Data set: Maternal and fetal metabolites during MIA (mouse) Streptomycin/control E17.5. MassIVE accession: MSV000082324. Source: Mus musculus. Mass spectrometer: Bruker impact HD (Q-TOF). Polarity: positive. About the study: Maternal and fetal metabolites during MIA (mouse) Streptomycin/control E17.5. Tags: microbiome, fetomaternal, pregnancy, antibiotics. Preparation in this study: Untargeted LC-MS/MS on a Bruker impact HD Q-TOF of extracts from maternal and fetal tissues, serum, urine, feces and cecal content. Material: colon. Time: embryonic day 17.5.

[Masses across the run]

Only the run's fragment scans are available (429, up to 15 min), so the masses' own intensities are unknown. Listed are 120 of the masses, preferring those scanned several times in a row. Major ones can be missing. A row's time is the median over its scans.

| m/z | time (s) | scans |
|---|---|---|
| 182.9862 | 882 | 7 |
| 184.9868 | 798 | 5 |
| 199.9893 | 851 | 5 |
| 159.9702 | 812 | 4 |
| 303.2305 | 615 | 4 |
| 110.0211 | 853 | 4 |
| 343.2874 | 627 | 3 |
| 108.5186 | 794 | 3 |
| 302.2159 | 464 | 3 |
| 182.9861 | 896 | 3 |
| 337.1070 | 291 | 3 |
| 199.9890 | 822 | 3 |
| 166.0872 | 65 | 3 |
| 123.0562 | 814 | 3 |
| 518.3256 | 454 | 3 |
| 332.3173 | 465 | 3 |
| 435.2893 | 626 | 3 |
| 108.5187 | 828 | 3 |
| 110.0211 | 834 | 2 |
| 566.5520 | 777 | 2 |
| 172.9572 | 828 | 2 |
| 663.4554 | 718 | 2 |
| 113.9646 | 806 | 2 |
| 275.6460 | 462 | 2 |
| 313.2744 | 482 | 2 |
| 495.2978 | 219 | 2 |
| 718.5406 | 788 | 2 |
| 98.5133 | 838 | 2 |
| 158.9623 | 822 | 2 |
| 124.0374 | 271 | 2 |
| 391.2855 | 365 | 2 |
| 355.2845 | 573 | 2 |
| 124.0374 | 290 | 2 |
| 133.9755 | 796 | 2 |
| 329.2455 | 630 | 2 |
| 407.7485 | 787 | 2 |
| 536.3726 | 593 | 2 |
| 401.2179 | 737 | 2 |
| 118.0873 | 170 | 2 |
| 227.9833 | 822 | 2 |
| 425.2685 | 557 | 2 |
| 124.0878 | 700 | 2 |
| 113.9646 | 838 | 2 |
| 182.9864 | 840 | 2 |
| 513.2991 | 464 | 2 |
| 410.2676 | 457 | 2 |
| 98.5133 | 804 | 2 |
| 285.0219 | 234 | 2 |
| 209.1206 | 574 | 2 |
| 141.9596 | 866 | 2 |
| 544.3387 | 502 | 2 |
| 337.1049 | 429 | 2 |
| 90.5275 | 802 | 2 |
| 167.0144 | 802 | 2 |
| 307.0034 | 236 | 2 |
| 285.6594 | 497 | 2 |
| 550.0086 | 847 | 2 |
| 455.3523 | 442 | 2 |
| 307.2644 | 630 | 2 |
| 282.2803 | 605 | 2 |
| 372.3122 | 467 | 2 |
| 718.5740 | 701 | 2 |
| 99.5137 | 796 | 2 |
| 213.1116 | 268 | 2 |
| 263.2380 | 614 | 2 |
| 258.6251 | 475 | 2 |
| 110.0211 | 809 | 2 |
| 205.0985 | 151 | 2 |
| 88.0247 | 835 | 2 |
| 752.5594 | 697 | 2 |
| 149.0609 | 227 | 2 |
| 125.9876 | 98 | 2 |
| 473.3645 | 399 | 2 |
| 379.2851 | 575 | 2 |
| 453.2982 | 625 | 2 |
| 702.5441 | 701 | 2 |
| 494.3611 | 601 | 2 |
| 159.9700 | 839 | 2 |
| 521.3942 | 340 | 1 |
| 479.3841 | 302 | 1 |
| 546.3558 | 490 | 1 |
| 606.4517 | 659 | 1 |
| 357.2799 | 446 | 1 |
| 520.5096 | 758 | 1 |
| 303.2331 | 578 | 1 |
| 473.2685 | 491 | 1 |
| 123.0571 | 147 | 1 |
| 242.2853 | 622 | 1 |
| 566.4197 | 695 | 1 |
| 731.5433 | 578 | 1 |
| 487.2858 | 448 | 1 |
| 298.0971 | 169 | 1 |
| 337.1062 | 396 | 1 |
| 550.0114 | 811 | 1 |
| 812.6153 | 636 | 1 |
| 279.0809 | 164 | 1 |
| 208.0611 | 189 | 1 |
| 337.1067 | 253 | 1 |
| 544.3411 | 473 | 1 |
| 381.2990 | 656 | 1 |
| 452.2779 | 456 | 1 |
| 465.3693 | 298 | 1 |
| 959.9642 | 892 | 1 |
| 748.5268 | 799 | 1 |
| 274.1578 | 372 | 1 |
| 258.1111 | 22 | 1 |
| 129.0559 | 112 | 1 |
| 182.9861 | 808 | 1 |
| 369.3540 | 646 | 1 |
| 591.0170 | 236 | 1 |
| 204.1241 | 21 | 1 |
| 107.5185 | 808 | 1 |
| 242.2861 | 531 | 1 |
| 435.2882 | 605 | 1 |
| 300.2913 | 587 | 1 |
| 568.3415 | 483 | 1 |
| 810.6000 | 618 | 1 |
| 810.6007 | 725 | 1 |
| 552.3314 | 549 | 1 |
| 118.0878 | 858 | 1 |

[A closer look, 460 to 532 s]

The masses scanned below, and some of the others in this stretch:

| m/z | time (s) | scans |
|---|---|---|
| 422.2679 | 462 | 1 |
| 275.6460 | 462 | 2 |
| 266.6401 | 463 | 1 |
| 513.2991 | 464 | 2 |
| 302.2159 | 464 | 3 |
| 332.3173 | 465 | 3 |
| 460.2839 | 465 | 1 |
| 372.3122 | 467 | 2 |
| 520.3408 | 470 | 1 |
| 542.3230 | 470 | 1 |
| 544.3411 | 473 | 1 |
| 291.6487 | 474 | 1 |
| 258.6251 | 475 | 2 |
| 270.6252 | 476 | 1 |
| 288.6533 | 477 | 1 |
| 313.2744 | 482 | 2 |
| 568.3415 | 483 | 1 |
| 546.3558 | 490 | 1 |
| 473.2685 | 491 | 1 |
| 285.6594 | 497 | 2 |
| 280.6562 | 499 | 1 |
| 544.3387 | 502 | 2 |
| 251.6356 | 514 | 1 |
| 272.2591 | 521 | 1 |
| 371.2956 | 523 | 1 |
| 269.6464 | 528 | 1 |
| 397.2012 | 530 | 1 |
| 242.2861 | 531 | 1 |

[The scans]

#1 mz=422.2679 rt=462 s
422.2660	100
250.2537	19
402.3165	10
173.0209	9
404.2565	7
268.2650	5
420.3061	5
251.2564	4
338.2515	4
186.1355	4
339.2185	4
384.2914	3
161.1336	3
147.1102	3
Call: Losses from the precursor: H2O to 404.2565.

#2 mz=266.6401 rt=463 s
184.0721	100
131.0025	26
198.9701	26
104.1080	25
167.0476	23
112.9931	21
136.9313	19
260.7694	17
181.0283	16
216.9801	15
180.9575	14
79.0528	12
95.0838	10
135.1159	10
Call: No annotation.

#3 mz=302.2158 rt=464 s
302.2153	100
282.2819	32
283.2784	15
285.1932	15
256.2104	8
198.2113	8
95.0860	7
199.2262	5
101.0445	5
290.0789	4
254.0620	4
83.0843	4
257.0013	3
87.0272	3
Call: Best ion formula, uncertain: C16H32NO2S+. A better scan would help confirm this.

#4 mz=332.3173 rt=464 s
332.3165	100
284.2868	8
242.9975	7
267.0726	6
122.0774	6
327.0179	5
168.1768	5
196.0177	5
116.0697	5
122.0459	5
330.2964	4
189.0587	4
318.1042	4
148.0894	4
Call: Best ion formula, uncertain: C19H42NO3+. A better scan would help confirm this.

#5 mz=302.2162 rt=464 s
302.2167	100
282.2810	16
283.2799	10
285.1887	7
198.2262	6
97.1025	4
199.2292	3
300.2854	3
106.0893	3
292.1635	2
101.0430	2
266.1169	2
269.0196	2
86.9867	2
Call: Best ion formula, uncertain: C16H32NO2S+. A better scan would help confirm this.

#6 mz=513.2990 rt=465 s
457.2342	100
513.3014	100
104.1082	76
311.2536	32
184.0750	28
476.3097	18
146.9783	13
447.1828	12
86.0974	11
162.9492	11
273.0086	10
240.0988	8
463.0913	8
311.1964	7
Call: No annotation.

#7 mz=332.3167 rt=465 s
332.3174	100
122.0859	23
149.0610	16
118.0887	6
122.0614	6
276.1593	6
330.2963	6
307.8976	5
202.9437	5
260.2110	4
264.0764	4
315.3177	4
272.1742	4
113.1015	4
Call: The ion is C19H42NO3+. A better scan would help confirm this.

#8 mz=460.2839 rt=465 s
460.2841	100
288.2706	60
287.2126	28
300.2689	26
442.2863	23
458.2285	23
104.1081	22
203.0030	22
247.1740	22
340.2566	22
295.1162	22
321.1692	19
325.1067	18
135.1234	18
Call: No confident match or formula.

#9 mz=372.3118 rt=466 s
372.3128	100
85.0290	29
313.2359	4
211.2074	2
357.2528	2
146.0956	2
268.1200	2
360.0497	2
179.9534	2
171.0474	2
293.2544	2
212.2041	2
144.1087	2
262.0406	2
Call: The ion is C21H42NO4+. (p = 0.96).
Peak assignments: m/z 85.0290 C4H5O2+; m/z 211.2074 C14H27O+; m/z 372.3128 C21H42NO4+ precursor

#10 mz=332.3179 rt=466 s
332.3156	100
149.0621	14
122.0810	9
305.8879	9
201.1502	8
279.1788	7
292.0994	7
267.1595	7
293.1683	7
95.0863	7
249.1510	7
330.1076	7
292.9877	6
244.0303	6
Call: Best ion formula, uncertain: C19H42NO3+. A better scan would help confirm this.

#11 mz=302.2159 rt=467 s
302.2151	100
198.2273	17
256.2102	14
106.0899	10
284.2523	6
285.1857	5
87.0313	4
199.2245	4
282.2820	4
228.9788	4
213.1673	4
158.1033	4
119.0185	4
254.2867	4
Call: Best ion formula, uncertain: C16H32NO2S+. A better scan would help confirm this.

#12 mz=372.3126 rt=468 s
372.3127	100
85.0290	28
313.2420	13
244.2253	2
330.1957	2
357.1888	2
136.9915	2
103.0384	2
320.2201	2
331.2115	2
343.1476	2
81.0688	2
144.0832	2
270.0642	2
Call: Best ion formula, uncertain: C21H42NO4+. (p = 0.89).
Peak assignments: m/z 85.0290 C4H5O2+; m/z 103.0384 C4H7O3+; m/z 372.3127 C21H42NO4+ precursor

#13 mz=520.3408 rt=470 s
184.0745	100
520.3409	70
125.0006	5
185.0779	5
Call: Likely formula C26H50NO7P ([M+H]+, ion C26H51NO7P+). (p = 0.97).
Peak assignments: m/z 125.0006 C2H6O4P+; m/z 184.0745 C5H15NO4P+; m/z 520.3409 C26H51NO7P+ precursor

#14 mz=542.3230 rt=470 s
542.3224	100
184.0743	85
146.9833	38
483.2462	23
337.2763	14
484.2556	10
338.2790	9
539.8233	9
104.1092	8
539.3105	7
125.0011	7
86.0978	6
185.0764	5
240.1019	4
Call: Appears at about the same time as scan 13, and the two masses fit one molecule, C26H50NO7P, as [M+H]+ there and [M+Na]+ here. The ion is then C26H50NNaO7P+.
Peak assignments: m/z 86.0978 C5H12N+; m/z 146.9833 C2H5NaO4P+; m/z 337.2763 C21H37O3+; m/z 542.3224 C26H50NNaO7P+ precursor

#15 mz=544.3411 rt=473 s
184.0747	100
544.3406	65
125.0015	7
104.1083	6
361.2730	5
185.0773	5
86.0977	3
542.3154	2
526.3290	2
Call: [M+H]+ of LPC 20:4, C28H50NO7P (rule-based lipid annotation).
Peak assignments: m/z 104.1083 C5H14NO+; m/z 125.0015 C2H6O4P+; m/z 184.0747 C5H15NO4P+; m/z 361.2730 C23H37O3+; m/z 544.3406 C28H51NO7P+ precursor

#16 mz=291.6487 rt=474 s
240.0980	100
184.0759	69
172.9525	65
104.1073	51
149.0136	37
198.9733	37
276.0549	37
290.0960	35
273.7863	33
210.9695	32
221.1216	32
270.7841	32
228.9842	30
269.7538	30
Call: No annotation.

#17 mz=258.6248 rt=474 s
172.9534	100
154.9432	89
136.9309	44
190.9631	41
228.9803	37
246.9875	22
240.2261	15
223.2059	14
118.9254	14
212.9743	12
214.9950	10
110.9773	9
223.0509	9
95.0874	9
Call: Reads as inorganic or metal-containing ion. (p = 0.80)

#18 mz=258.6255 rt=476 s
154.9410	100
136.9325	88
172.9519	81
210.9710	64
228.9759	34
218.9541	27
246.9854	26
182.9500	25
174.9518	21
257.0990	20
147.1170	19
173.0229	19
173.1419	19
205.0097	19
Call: Reads as inorganic or metal-containing ion. A better scan would help confirm this. (p = 0.78)

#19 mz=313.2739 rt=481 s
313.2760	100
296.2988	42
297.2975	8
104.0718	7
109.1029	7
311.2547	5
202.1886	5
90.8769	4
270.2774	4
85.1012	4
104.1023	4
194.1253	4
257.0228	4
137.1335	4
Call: Best ion formula, uncertain: C19H37O3+. A better scan would help confirm this.

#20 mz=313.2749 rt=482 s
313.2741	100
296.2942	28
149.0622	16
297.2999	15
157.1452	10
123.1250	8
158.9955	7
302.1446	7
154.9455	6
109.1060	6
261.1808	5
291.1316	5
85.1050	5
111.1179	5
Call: Best ion formula, uncertain: C19H37O3+. A better scan would help confirm this.

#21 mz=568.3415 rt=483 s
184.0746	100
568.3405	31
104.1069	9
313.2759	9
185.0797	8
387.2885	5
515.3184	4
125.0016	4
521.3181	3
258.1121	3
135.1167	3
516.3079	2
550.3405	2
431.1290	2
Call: LPC 22:6, C30H50NO7P, [M+H]+; lysophosphatidylcholine by its class-specific fragments.
Peak assignments: m/z 104.1069 C5H14NO+; m/z 184.0746 C5H15NO4P+; m/z 313.2759 C19H37O3+; m/z 387.2885 C25H39O3+; m/z 568.3405 C30H51NO7P+ precursor

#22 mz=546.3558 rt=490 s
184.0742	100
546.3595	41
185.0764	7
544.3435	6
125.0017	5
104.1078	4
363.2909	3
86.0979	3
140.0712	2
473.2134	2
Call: Level 3: LPC 20:3 | C28H52NO7P | [M+H]+. Double-bond position and branching are not determined.
Peak assignments: m/z 125.0017 C2H6O4P+; m/z 184.0742 C5H15NO4P+; m/z 546.3595 C28H53NO7P+ precursor

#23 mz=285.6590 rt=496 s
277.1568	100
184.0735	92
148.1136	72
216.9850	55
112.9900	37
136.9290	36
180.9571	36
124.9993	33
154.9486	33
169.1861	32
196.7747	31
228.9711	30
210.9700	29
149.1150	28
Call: Not annotated.

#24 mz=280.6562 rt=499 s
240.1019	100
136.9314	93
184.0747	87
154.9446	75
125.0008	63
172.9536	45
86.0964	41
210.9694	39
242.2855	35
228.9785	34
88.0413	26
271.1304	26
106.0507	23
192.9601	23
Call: Reads as inorganic or metal-containing ion. A better scan would help confirm this. (p = 0.78)

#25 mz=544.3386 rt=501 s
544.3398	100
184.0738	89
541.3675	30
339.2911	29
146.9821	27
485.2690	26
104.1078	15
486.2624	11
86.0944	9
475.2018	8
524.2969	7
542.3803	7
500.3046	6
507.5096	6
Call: Tentatively the lipid LPC 20:4 (C28H50NO7P, [M+H]+). (p = 0.64).
Peak assignments: m/z 104.1078 C5H14NO+; m/z 184.0738 C5H15NO4P+; m/z 339.2911 C21H39O3+; m/z 485.2690 C25H42O7P+; m/z 486.2624 C24H41NO7P+; m/z 544.3398 C28H51NO7P+ precursor

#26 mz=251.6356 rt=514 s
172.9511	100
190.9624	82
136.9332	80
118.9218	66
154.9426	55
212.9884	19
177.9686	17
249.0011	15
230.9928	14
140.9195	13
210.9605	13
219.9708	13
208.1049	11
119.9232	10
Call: Reads as inorganic or metal-containing ion. (p = 0.80)

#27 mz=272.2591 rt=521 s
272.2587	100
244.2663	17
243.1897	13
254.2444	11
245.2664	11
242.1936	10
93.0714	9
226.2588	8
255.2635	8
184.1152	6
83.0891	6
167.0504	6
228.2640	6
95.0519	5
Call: Best ion formula, uncertain: C16H34NO2+.

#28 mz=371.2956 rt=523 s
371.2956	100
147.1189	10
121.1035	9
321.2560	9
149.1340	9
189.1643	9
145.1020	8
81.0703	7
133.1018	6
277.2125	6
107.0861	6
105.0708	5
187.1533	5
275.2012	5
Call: The ion is C25H39O2+.

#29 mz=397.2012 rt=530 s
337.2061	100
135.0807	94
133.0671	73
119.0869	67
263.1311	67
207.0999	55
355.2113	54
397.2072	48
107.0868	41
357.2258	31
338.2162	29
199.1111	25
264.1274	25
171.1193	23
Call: Best ion formula, uncertain: C24H29O5+. Some main peaks are unassigned, so the spectrum may be mixed.

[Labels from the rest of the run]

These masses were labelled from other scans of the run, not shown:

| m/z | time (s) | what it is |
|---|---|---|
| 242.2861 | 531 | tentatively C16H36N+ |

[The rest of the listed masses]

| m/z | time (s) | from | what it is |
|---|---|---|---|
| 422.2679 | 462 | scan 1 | unlabelled |
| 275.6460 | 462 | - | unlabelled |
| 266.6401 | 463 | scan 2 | unlabelled |
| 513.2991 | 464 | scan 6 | unlabelled |
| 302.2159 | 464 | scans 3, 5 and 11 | tentatively C16H32NO2S+ |
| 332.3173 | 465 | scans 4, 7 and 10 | tentatively C19H42NO3+ |
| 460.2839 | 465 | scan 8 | unlabelled |
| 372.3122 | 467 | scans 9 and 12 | C21H42NO4+ |
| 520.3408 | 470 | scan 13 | probably C26H50NO7P [M+H]+ |
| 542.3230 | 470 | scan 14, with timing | probably [M+Na]+ of the molecule that gives 520.3408 (C26H50NO7P) |
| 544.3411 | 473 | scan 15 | LPC 20:4, C28H50NO7P [M+H]+ |
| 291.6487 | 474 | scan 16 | unlabelled |
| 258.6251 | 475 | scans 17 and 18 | probably an inorganic or metal-containing ion |
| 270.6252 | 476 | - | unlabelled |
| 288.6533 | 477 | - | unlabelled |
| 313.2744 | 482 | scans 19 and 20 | tentatively C19H37O3+ |
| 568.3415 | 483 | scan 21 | LPC 22:6, C30H50NO7P [M+H]+ |
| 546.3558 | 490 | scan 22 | LPC 20:3, C28H52NO7P [M+H]+ |
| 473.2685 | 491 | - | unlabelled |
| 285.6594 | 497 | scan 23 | unlabelled |
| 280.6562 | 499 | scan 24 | probably an inorganic or metal-containing ion |
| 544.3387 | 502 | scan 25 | tentatively LPC 20:4, C28H50NO7P [M+H]+ |
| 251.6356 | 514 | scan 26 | probably an inorganic or metal-containing ion |
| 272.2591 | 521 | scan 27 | tentatively C16H34NO2+ |
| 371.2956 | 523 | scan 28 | probably C25H39O2+ |
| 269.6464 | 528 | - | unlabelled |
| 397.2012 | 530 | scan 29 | tentatively C24H29O5+ (the spectrum may be mixed) |

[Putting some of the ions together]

- At 470 s, 2 masses probably come from one molecule, C26H50NO7P: 520.3408 [M+H]+ and 542.3230 [M+Na]+.